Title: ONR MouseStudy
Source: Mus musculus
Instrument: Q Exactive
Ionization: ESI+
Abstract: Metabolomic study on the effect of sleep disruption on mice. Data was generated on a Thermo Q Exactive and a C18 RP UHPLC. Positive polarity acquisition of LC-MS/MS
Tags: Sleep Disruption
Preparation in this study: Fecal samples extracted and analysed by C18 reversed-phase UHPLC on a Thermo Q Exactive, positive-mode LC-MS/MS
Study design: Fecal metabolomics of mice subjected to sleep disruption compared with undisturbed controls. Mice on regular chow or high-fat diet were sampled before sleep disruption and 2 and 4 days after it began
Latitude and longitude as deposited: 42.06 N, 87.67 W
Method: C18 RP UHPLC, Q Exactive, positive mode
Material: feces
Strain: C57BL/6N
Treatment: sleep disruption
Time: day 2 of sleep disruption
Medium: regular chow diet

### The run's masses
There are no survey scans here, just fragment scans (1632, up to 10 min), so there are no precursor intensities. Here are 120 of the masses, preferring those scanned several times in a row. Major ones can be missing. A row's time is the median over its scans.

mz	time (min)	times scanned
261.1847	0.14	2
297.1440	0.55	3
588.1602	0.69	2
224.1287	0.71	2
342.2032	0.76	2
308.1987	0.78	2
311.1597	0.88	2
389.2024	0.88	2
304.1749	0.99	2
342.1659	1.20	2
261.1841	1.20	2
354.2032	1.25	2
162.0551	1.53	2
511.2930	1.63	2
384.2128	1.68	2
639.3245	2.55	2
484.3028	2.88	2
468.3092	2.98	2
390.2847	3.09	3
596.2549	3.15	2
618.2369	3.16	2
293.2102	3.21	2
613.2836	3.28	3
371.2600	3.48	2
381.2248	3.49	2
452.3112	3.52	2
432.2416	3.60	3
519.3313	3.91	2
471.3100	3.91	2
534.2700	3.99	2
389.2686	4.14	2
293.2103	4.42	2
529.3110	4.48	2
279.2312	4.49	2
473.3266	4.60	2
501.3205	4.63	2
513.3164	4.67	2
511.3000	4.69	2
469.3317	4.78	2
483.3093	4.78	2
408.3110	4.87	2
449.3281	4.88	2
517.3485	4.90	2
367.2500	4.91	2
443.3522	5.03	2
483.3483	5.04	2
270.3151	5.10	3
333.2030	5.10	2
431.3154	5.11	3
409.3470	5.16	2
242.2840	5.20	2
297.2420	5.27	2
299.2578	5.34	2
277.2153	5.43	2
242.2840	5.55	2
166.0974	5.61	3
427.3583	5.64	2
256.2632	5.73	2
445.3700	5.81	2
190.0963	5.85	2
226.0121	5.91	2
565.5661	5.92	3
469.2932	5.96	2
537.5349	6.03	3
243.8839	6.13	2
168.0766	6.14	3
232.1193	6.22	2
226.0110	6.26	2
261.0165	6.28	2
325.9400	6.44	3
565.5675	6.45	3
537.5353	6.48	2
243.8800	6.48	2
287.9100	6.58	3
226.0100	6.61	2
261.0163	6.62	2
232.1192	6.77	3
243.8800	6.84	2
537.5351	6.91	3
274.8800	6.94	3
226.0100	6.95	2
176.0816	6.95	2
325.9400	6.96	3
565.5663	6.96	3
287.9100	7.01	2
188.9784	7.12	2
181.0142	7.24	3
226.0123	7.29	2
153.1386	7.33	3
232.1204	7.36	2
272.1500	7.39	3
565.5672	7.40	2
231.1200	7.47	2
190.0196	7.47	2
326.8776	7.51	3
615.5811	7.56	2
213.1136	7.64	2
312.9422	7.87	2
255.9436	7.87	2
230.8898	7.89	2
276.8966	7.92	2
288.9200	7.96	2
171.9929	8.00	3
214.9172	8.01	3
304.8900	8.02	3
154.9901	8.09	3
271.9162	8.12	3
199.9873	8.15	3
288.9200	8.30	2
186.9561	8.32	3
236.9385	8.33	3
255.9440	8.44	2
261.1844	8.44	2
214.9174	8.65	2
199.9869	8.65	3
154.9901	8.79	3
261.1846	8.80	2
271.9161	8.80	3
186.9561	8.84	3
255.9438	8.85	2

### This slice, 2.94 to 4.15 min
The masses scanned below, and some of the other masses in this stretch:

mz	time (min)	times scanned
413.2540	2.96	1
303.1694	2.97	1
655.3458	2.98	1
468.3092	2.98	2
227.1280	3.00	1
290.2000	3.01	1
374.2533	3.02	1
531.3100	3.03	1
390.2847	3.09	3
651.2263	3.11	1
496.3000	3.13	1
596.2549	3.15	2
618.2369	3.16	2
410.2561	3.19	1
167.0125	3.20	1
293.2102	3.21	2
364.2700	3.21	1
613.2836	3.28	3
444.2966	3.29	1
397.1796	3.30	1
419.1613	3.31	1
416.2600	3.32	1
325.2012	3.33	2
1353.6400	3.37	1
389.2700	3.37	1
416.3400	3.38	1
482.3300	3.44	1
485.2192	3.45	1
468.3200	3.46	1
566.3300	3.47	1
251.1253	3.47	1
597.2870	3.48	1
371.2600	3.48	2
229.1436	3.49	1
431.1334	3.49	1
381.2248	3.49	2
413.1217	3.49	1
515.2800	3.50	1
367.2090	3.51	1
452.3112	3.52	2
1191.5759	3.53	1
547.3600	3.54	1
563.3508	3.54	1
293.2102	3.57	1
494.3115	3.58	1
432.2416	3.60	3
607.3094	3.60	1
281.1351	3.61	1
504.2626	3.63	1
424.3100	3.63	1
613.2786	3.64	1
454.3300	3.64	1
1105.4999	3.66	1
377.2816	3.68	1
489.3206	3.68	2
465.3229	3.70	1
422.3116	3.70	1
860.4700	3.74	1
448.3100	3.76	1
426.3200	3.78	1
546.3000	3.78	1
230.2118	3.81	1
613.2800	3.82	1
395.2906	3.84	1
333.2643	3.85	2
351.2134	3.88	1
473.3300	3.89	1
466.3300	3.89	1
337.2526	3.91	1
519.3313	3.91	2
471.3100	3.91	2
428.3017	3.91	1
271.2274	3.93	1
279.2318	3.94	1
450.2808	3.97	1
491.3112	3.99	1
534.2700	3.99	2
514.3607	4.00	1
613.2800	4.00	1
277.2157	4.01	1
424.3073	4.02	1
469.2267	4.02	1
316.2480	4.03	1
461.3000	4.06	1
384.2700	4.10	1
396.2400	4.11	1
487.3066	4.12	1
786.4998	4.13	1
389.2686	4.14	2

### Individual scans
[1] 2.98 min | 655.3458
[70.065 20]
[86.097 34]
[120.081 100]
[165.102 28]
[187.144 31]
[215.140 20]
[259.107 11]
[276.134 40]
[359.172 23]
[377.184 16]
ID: C33H47N6O8+; most likely C33H46N6O8 as [M+H]+. No structure assigned. Class: Carboxylic acids and derivatives.
Assigned peaks:
- m/z 276.134 C14H18N3O3+
- m/z 259.107 C14H15N2O3+
- m/z 215.140 C10H19N2O3+
- m/z 187.144 C9H19N2O2+
- m/z 165.102 C9H13N2O+
- m/z 120.081 C8H10N+
- m/z 86.097 C5H12N+
- m/z 70.065 C4H8N+

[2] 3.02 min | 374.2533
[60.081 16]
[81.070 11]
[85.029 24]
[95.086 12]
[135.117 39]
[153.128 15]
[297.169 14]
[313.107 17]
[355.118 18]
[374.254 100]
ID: Level 3: CAR 12:1;O2 | C19H35NO6 | [M+H]+.
Assigned peaks:
- m/z 374.254 C19H36NO6+ (precursor)
- m/z 297.169 C16H25O5+
- m/z 153.128 C10H17O+
- m/z 135.117 C10H15+
- m/z 95.086 C7H11+
- m/z 85.029 C4H5O2+
- m/z 81.070 C6H9+
- m/z 60.081 C3H10N+

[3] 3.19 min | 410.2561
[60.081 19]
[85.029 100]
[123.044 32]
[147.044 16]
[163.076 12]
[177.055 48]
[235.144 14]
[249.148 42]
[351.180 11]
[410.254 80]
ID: C22H36NO6+; most likely C22H35NO6 as [M+H]+. No structure assigned. Class: Fatty Acyls.
Possible structures for C22H35NO6 [M+H]+ (probability):
- C[N+](C)(C)CC(CC(=O)[O-])OC(=O)CCCCCCCCc1ccc(O)c(O)c1 (in silico) 15%
- C[N+](C)(C)CC(CC(=O)[O-])OC(=O)CCCCCCCCc1cc(O)cc(O)c1 (in silico) 7%
- none of these 78%
Assigned peaks:
- m/z 410.254 C22H36NO6+ (precursor)
- m/z 351.180 C19H27O6+ (C3H9N lost)
- m/z 249.148 C15H21O3+
- m/z 177.055 C10H9O3+
- m/z 163.076 C10H11O2+
- m/z 147.044 C9H7O2+
- m/z 123.044 C7H7O2+
- m/z 85.029 C4H5O2+
- m/z 60.081 C3H10N+

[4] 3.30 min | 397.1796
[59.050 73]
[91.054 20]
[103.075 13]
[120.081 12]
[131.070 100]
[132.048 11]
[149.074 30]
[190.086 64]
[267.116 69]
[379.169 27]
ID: C19H29N2O5S+; most likely C19H28N2O5S as [M+H]+. No structure assigned.
Possible structures for C19H28N2O5S [M+H]+ (probability):
- CC(C)(CO)C(O)C(=O)NCCC(=O)NCCSC(=O)Cc1ccccc1 (in silico) 21%
- none of these 79%
Assigned peaks:
- m/z 379.169 C19H27N2O4S+ (H2O lost)
- m/z 267.116 C13H19N2O2S+
- m/z 190.086 C11H12NO2+
- m/z 149.074 C5H13N2OS+
- m/z 132.048 C5H10NOS+
- m/z 131.070 C6H11O3+
- m/z 120.081 C8H10N+
- m/z 103.075 C5H11O2+
- m/z 91.054 C7H7+
- m/z 59.050 C3H7O+

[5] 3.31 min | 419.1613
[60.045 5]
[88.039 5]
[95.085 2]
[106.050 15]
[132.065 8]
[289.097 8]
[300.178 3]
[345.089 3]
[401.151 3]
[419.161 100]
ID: Appears at about the same time as scan 4, and the two masses fit one molecule, C19H28N2O5S, as [M+H]+ there and [M+Na]+ here. So this ion is probably C19H28N2NaO5S+.
Assigned peaks:
- m/z 419.161 C19H28N2NaO5S+ (precursor)
- m/z 401.151 C19H26N2NaO4S+ (H2O lost)
- m/z 345.089 C15H18N2NaO4S+ (C4H10O lost)
- m/z 289.097 C13H18N2NaO2S+
- m/z 132.065 C5H10NO3+
- m/z 106.050 C3H8NO3+
- m/z 95.085 C7H11+
- m/z 88.039 C3H6NO2+
- m/z 60.045 C2H6NO+

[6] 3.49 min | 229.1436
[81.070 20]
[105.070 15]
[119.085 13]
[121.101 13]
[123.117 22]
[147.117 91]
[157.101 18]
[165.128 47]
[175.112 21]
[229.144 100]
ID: Likely the lipid FA 12:2;O2 (C12H20O4, [M+H]+).
Assigned peaks:
- m/z 229.144 C12H21O4+ (precursor)
- m/z 175.112 C12H15O+ (3 H2O lost)
- m/z 165.128 C11H17O+ (CH2O2 + H2O lost)
- m/z 157.101 C12H13+
- m/z 147.117 C11H15+
- m/z 123.117 C9H15+
- m/z 121.101 C9H13+
- m/z 119.085 C9H11+
- m/z 105.070 C8H9+
- m/z 81.070 C6H9+

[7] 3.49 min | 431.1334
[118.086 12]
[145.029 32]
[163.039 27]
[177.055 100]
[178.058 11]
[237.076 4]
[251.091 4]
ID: C22H23O9+; most likely C22H22O9 as [M+H]+. No structure assigned.
Possible structures for C22H22O9 [M+H]+ (probability):
- COc1cc(C=CC(=O)OCC(CO)OC(=O)C=Cc2ccc(O)c(O)c2)ccc1O 25%
- COc1cc(C=CC(=O)OCC(O)COC(=O)C=Cc2ccc(O)c(O)c2)ccc1O (in silico) 9%
- none of these 66%
Assigned peaks:
- m/z 251.091 C13H15O5+
- m/z 237.076 C12H13O5+
- m/z 177.055 C10H9O3+
- m/z 163.039 C9H7O3+
- m/z 145.029 C9H5O2+

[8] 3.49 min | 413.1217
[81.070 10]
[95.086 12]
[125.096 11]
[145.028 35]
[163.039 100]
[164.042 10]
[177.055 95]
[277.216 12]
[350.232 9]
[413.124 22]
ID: Elutes with scan 7, and the two masses fit one molecule, C22H22O9, as [M+H]+ there and [M+H-H2O]+ here. Without that clue: Low-mass fragments fit 95.086 C7H11+, 81.070 C6H9+. Formula candidates: C17H21N2O10+, score 0.13. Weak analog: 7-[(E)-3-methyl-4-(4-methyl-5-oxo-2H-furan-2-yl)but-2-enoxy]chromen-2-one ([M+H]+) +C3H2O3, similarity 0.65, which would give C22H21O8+.

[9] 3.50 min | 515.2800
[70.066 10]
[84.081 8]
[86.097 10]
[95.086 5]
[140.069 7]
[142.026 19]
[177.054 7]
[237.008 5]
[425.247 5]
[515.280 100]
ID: Low-mass fragments fit 95.086 C7H11+, 86.097 C5H12N+, 84.081 C5H10N+, 70.066 C4H8N+. Commonly read as 86.097 (leucine or isoleucine immonium), 84.081 (lysine or pipecolate immonium), 70.066 (proline immonium), though other structures fit. Formula candidates: C29H40KN4O2+, score 0.41.

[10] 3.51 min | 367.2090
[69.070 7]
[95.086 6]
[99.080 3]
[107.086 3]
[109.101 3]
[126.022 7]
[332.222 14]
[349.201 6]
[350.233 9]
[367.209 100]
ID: Low-mass fragments fit 109.101 C8H13+, 107.086 C8H11+, 95.086 C7H11+, 69.070 C5H9+.

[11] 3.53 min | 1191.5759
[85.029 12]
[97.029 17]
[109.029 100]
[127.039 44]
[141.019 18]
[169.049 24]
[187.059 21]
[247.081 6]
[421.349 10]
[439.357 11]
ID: C57H91O26+; most likely C57H90O26 as [M+H]+. No structure assigned. Class: Organooxygen compounds. This scan alone may not settle the call.
Possible structures for C57H90O26 [M+H]+ (probability):
- CC(=O)OCC1OC(OC2C(O)COC(OC3C(O)C(C)(C)CC4C5=CCC6C7(C)CCC(OC8OC(C(=O)O)C(O)C(O)C8OC8OC(CO)C(O)C(O)C8O)C(C)(CO)C7CCC6(C)C5(C)CCC43C)C2O)C(O)C(OC(C)=O)C1O (in silico) 6%
- CC(=O)OCC1OC(OC2C(O)COC(OC3C(O)C(C)(C)CC4C5=CCC6C7(C)CCC(OC8OC(C(=O)O)C(O)C(O)C8OC8OC(CO)C(O)C(O)C8O)C(C)(CO)C7CCC6(C)C5(C)CCC43C)C2O)C(O)C(O)C1OC(C)=O (in silico) 5%
- none of these 89%
Assigned peaks:
- m/z 439.357 C30H47O2+
- m/z 421.349 C30H45O+
- m/z 247.081 C10H15O7+
- m/z 187.059 C8H11O5+
- m/z 169.049 C8H9O4+
- m/z 141.019 C6H5O4+
- m/z 127.039 C6H7O3+
- m/z 109.029 C6H5O2+
- m/z 97.029 C5H5O2+
- m/z 85.029 C4H5O2+

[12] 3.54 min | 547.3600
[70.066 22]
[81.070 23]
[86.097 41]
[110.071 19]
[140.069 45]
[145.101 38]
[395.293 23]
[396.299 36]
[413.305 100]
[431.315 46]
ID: Low-mass fragments fit 145.101 C11H13+, 86.097 C5H12N+, 81.070 C6H9+, 70.066 C4H8N+. Commonly read as 86.097 (leucine or isoleucine immonium), 70.066 (proline immonium), though other structures fit.

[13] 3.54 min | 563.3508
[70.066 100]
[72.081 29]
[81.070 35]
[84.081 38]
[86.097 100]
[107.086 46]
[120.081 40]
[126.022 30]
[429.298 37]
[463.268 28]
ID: Low-mass fragments fit 120.081 C8H10N+, 107.086 C8H11+, 86.097 C5H12N+, 84.081 C5H10N+, 81.070 C6H9+, 72.081 C4H10N+, 70.066 C4H8N+. Commonly read as 120.081 (phenylalanine immonium), 86.097 (leucine or isoleucine immonium), 84.081 (lysine or pipecolate immonium), though other structures fit.

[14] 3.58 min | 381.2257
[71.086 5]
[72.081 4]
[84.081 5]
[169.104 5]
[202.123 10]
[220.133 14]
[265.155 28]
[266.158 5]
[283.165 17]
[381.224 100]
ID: Low-mass fragments fit 84.081 C5H10N+, 72.081 C4H10N+, 71.086 C5H11+. Commonly read as 84.081 (lysine or pipecolate immonium), though other structures fit.

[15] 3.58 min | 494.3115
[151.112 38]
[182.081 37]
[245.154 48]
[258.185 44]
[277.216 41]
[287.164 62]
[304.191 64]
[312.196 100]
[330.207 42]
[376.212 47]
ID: C27H44NO7+; most likely C27H43NO7 as [M+H]+. No structure assigned.
Assigned peaks:
- m/z 376.212 C21H30NO5+
- m/z 330.207 C20H28NO3+
- m/z 304.191 C18H26NO3+
- m/z 287.164 C18H23O3+
- m/z 277.216 C18H29O2+
- m/z 258.185 C17H24NO+
- m/z 245.154 C16H21O2+
- m/z 182.081 C9H12NO3+
- m/z 151.112 C10H15O+

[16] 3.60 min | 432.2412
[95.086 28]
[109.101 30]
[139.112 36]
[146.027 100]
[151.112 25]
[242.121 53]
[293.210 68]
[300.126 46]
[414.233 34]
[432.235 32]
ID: Best ion formula, uncertain: C21H38NO6S+. This scan alone may not settle the call.
Assigned peaks:
- m/z 414.233 C21H36NO5S+ (H2O lost)
- m/z 300.126 C14H22NO4S+
- m/z 293.210 C18H29O3+
- m/z 242.121 C12H20NO2S+
- m/z 151.112 C10H15O+
- m/z 146.027 C5H8NO2S+
- m/z 139.112 C9H15O+
- m/z 109.101 C8H13+
- m/z 95.086 C7H11+

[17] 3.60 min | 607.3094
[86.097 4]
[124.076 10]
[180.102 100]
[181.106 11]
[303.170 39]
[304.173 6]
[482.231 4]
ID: C33H43N4O7+; most likely C33H42N4O7 as [M+H]+. No structure assigned. Class: Tetrapyrroles and derivatives.
Assigned peaks:
- m/z 303.170 C17H23N2O3+
- m/z 180.102 C10H14NO2+
- m/z 124.076 C7H10NO+
- m/z 86.097 C5H12N+

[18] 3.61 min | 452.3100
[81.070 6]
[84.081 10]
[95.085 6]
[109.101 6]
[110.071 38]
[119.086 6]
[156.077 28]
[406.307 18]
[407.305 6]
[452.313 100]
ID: C24H42N3O5+; most likely C24H41N3O5 as [M+H]+. No structure assigned. This scan alone may not settle the call.
Possible structures for C24H41N3O5 [M+H]+ (probability):
- O=C(O)CCCCCCCCCCCCCCCCC(=O)NC(Cc1cnc[nH]1)C(=O)O (in silico) 15%
- none of these 85%
Assigned peaks:
- m/z 452.313 C24H42N3O5+ (precursor)
- m/z 406.307 C23H40N3O3+ (CH2O2 lost)
- m/z 156.077 C6H10N3O2+
- m/z 119.086 C9H11+
- m/z 110.071 C5H8N3+
- m/z 109.101 C8H13+
- m/z 95.085 C7H11+
- m/z 84.081 C5H10N+
- m/z 81.070 C6H9+

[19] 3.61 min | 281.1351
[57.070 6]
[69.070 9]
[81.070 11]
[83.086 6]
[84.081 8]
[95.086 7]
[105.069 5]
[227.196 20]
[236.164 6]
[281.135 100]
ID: Low-mass fragments fit 95.086 C7H11+, 84.081 C5H10N+, 83.086 C6H11+, 81.070 C6H9+, 69.070 C5H9+, 57.070 C4H9+. Commonly read as 84.081 (lysine or pipecolate immonium), though other structures fit.

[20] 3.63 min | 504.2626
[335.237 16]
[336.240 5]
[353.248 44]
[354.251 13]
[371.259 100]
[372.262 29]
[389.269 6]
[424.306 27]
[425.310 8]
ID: Best ion formula, uncertain: C24H42NO8S+.

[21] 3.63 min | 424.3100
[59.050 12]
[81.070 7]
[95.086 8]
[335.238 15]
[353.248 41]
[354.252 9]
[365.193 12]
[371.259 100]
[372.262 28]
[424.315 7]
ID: Low-mass fragments fit 95.086 C7H11+, 81.070 C6H9+, 59.050 C3H7O+.

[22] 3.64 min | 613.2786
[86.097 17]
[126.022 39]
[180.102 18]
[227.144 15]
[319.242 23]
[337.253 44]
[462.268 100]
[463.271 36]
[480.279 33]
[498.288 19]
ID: [M+NH4]+ of C26H45NO10S2; a weak lead is 3-Sulfocholyltaurine, CC(CCC(=O)NCCS(=O)(=O)O)C1CCC2C3C(O)CC4CC(OS(=O)(=O)O)CCC4(C)C3CC(O)C12C or something close to it. Class: Steroids and steroid derivatives.
Possible structures for C26H45NO10S2 [M+NH4]+ (probability):
- 3-Sulfocholyltaurine, CC(CCC(=O)NCCS(=O)(=O)O)C1CCC2C3C(O)CC4CC(OS(=O)(=O)O)CCC4(C)C3CC(O)C12C 28%
- CC(CCC(=O)NCCS(=O)(=O)O)C1CCC2C3C(OS(=O)(=O)O)CC4CC(O)CCC4(C)C3CC(O)C12C 14%
- CC(CCC(=O)NCCS(=O)(=O)O)C1CCC2C3C(O)CC4CC(O)CCC4(C)C3CC(OS(=O)(=O)O)C12C (in silico) 3%
- none of these 55%
Assigned peaks:
- m/z 498.288 C23H48NO6S2+
- m/z 227.144 C16H19O+
- m/z 180.102 C10H14NO2+
- m/z 126.022 C2H8NO3S+
- m/z 86.097 C5H12N+

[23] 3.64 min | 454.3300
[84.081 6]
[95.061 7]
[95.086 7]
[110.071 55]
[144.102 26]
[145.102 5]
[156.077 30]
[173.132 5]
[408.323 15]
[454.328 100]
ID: Precursor loses CH2O2 to 408.323. Low-mass fragments fit 145.102 C11H13+, 95.086 C7H11+, 95.061 C5H7N2+, 84.081 C5H10N+. Formula candidates: C24H44N3O5+, score 0.18.

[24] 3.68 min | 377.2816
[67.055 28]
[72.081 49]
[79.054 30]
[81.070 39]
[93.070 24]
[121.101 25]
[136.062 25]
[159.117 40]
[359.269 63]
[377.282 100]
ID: Best ion formula, uncertain: C22H37N2O3+. This scan alone may not settle the call.
Assigned peaks:
- m/z 377.282 C22H37N2O3+ (precursor)
- m/z 359.269 C22H35N2O2+ (H2O lost)
- m/z 159.117 C12H15+
- m/z 121.101 C9H13+
- m/z 93.070 C7H9+
- m/z 81.070 C6H9+
- m/z 79.054 C6H7+
- m/z 72.081 C4H10N+
- m/z 67.055 C5H7+

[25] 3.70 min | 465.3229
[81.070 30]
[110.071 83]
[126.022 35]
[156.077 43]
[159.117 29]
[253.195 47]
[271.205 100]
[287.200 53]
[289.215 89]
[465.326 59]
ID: Low-mass fragments fit 159.117 C12H15+, 81.070 C6H9+. Formula candidates: C28H41N4O2+, score 0.11.

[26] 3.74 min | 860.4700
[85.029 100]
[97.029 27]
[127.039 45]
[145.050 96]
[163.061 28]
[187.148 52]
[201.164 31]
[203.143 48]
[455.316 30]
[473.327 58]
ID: C42H70NO17+; most likely C42H66O17 as [M+NH4]+. No structure assigned. Class: Prenol lipids.
Assigned peaks:
- m/z 473.327 C29H45O5+
- m/z 455.316 C29H43O4+
- m/z 203.143 C14H19O+
- m/z 201.164 C15H21+
- m/z 187.148 C14H19+
- m/z 163.061 C6H11O5+
- m/z 145.050 C6H9O4+
- m/z 127.039 C6H7O3+
- m/z 97.029 C5H5O2+
- m/z 85.029 C4H5O2+

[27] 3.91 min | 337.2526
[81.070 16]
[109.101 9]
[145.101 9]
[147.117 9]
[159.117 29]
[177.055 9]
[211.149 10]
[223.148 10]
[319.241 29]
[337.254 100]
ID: Best ion formula, uncertain: C24H33O+.
Assigned peaks:
- m/z 337.254 C24H33O+ (precursor)
- m/z 319.241 C24H31+ (H2O lost)
- m/z 223.148 C17H19+
- m/z 211.149 C16H19+
- m/z 159.117 C12H15+
- m/z 147.117 C11H15+
- m/z 145.101 C11H13+
- m/z 109.101 C8H13+
- m/z 81.070 C6H9+

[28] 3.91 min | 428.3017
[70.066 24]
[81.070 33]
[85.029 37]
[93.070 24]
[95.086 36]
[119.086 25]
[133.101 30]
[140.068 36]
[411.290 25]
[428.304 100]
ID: [M+H]+ of CAR 16:2;O2, C23H41NO6 (rule-based lipid annotation). The places of the oxygens and of any double bond are not determined.
Assigned peaks:
- m/z 428.304 C23H42NO6+ (precursor)
- m/z 133.101 C10H13+
- m/z 119.086 C9H11+
- m/z 95.086 C7H11+
- m/z 93.070 C7H9+
- m/z 85.029 C4H5O2+
- m/z 81.070 C6H9+
- m/z 70.066 C4H8N+

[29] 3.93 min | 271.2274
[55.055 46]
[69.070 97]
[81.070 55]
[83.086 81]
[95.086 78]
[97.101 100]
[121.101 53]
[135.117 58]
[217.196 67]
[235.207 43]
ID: Ion formula C16H31O3+; adduct and structure open. Class: Fatty Acyls.
Assigned peaks:
- m/z 235.207 C16H27O+ (2 H2O lost)
- m/z 217.196 C16H25+ (3 H2O lost)
- m/z 135.117 C10H15+
- m/z 121.101 C9H13+
- m/z 97.101 C7H13+
- m/z 95.086 C7H11+
- m/z 83.086 C6H11+
- m/z 81.070 C6H9+
- m/z 69.070 C5H9+
- m/z 55.055 C4H7+

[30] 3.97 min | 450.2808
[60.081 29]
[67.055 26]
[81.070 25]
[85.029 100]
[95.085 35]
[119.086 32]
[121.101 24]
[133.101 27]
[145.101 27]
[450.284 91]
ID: Elutes with scan 28, and the two masses fit one molecule, C23H41NO6, as [M+H]+ there and [M+Na]+ here. Going by this scan only: A weak lead: CAR 18:5;O2, C25H39NO6, [M+H]+.
Assigned peaks:
- m/z 450.284 C25H40NO6+ (precursor)
- m/z 145.101 C11H13+
- m/z 133.101 C10H13+
- m/z 121.101 C9H13+
- m/z 119.086 C9H11+
- m/z 95.085 C7H11+
- m/z 85.029 C4H5O2+
- m/z 81.070 C6H9+
- m/z 67.055 C5H7+
- m/z 60.081 C3H10N+

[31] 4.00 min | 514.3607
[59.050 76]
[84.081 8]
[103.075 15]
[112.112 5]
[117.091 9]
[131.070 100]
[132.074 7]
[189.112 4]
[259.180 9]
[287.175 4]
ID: C24H52NO10+; most likely C24H48O10 as [M+NH4]+. No structure assigned.
Possible structures for C24H48O10 [M+NH4]+ (probability):
- CC(O)COC(C)COC(C)COC(C)COC(C)COC(C)COC(C)COC(C)C(=O)O (in silico) 16%
- CC(O)COC(C)COC(C)COC(C)C(=O)OC(C)COC(C)COC(C)COC(C)CO 8%
- CC(O)COC(C)COC(C)COC(C)COC(C)COC(C)COC(C)COCCC(=O)O 4%
- none of these 72%
Assigned peaks:
- m/z 189.112 C9H17O4+
- m/z 131.070 C6H11O3+
- m/z 117.091 C6H13O2+
- m/z 103.075 C5H11O2+
- m/z 59.050 C3H7O+

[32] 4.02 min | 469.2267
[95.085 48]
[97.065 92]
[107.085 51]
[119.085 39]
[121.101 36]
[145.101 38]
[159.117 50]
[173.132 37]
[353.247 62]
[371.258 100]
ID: C24H37O7S+; most likely C24H36O7S as [M+H]+. No structure assigned. Class: Steroids and steroid derivatives.
Assigned peaks:
- m/z 371.258 C24H35O3+ (H2O4S lost)
- m/z 173.132 C13H17+
- m/z 159.117 C12H15+
- m/z 145.101 C11H13+
- m/z 121.101 C9H13+
- m/z 119.085 C9H11+
- m/z 107.085 C8H11+
- m/z 97.065 C6H9O+
- m/z 95.085 C7H11+

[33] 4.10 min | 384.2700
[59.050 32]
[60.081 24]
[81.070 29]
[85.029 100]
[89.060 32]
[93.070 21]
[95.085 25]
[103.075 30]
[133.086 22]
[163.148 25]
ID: Low-mass fragments fit 163.148 C12H19+, 95.085 C7H11+, 93.070 C7H9+, 89.060 C4H9O2+, 85.029 C4H5O2+, 81.070 C6H9+, 60.081 C3H10N+, 59.050 C3H7O+. Commonly read as 89.060 (polyethylene glycol unit), 85.029 (the acylcarnitine marker), though other structures fit.

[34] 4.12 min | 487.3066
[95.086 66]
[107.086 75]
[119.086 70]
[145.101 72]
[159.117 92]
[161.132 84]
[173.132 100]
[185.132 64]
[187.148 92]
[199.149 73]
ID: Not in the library, but it fragments like ilexgeninA (CC1CCC2(C(=O)O)CCC3(C)C(=CCC4C5(C)CCC(O)C(C)(C(=O)O)C5CCC43C)C2C1(C)O) offset by -16.0313 = -CH4. Ion C29H43O6+, neutral C29H42O6. The link is tentative.
Assigned peaks:
- m/z 199.149 C15H19+
- m/z 187.148 C14H19+
- m/z 185.132 C14H17+
- m/z 173.132 C13H17+
- m/z 161.132 C12H17+
- m/z 159.117 C12H15+
- m/z 145.101 C11H13+
- m/z 119.086 C9H11+
- m/z 107.086 C8H11+
- m/z 95.086 C7H11+

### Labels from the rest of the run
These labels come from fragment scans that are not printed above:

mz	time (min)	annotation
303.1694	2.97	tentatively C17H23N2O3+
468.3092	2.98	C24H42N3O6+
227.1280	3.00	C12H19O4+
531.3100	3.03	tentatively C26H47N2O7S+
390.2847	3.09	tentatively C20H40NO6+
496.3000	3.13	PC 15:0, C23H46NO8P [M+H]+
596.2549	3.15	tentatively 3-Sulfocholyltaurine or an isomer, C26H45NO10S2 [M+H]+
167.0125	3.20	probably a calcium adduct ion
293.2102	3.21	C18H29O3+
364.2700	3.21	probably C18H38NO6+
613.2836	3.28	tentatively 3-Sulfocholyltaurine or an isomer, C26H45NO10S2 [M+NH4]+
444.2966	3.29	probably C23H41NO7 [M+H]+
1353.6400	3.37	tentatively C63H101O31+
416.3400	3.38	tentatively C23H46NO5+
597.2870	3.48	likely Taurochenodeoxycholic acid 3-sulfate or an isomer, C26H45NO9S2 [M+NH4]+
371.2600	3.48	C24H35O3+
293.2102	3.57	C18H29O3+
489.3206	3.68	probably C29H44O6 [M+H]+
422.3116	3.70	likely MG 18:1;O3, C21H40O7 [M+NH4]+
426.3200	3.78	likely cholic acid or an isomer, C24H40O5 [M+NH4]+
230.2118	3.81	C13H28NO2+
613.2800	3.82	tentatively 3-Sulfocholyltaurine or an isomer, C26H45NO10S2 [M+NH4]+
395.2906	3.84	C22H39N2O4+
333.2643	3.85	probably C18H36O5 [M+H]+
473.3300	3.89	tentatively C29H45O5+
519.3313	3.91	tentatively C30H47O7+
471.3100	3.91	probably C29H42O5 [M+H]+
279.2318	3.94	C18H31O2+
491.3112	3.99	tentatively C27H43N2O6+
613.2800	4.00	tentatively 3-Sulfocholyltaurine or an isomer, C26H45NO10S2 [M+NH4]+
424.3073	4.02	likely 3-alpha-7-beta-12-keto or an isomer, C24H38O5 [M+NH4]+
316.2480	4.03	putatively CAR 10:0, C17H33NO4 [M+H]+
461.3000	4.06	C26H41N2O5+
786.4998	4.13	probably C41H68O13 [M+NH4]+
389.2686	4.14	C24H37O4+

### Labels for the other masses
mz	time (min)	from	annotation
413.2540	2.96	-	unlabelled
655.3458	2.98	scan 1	probably C33H46N6O8 [M+H]+
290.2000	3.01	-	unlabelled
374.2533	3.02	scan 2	CAR 12:1;O2, C19H35NO6 [M+H]+
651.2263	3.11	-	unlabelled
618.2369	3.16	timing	probably [M+Na]+ of the molecule that gives 596.2549 (tentatively 3-Sulfocholyltaurine or an isomer)
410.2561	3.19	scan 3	probably C22H35NO6 [M+H]+
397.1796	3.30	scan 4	probably C19H28N2O5S [M+H]+
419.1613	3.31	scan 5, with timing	probably [M+Na]+ of the molecule that gives 397.1796 (C19H28N2O5S)
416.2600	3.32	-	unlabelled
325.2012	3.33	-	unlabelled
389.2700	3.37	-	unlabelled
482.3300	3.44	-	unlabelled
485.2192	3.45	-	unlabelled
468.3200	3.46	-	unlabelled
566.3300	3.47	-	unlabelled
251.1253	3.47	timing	probably [M+Na]+ of the molecule that gives 229.1436 (likely FA 12:2;O2)
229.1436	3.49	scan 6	likely FA 12:2;O2, C12H20O4 [M+H]+
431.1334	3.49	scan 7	probably C22H22O9 [M+H]+
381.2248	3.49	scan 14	unlabelled
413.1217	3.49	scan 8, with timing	probably [M+H-H2O]+ of the molecule that gives 431.1334 (C22H22O9)
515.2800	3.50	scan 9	unlabelled
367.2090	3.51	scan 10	unlabelled
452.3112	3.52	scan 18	probably C24H41N3O5 [M+H]+
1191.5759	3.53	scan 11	probably C57H90O26 [M+H]+
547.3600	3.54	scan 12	unlabelled
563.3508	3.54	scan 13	unlabelled
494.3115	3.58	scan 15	probably C27H43NO7 [M+H]+
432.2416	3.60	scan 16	tentatively C21H38NO6S+
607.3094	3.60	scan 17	probably C33H42N4O7 [M+H]+
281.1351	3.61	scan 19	unlabelled
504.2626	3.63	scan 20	tentatively C24H42NO8S+
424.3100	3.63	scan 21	unlabelled
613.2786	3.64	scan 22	tentatively 3-Sulfocholyltaurine or an isomer, C26H45NO10S2 [M+NH4]+
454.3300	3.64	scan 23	unlabelled
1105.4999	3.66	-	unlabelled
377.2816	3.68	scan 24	tentatively C22H37N2O3+
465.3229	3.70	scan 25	unlabelled
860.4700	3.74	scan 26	probably C42H66O17 [M+NH4]+
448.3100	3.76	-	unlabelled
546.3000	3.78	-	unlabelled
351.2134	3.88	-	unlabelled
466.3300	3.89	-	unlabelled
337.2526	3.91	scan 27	tentatively C24H33O+
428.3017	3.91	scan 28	CAR 16:2;O2, C23H41NO6 [M+H]+
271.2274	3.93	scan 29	C16H31O3+
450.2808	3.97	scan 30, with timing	tentatively CAR 18:5;O2, C25H39NO6 [M+H]+, though it may just be [M+Na]+ of the molecule that gives 428.3017 (CAR 16:2;O2)
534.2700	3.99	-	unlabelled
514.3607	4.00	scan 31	probably C24H48O10 [M+NH4]+
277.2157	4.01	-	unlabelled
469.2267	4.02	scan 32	probably C24H36O7S [M+H]+
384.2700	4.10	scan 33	unlabelled
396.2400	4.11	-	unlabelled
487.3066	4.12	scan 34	C29H43O6+

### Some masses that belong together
- At 3.15 min, 2 masses probably come from one molecule, tentatively 3-Sulfocholyltaurine or an isomer (C26H45NO10S2): 596.2549 [M+H]+ and 618.2369 [M+Na]+.
- At 3.30 min, 2 masses probably come from one molecule, C19H28N2O5S: 397.1796 [M+H]+ and 419.1613 [M+Na]+.
- At 3.49 min, 2 masses probably come from one molecule, likely FA 12:2;O2 (C12H20O4): 229.1436 [M+H]+ and 251.1253 [M+Na]+.
- At 3.49 min, 2 masses probably come from one molecule, C22H22O9: 431.1334 [M+H]+ and 413.1217 [M+H-H2O]+.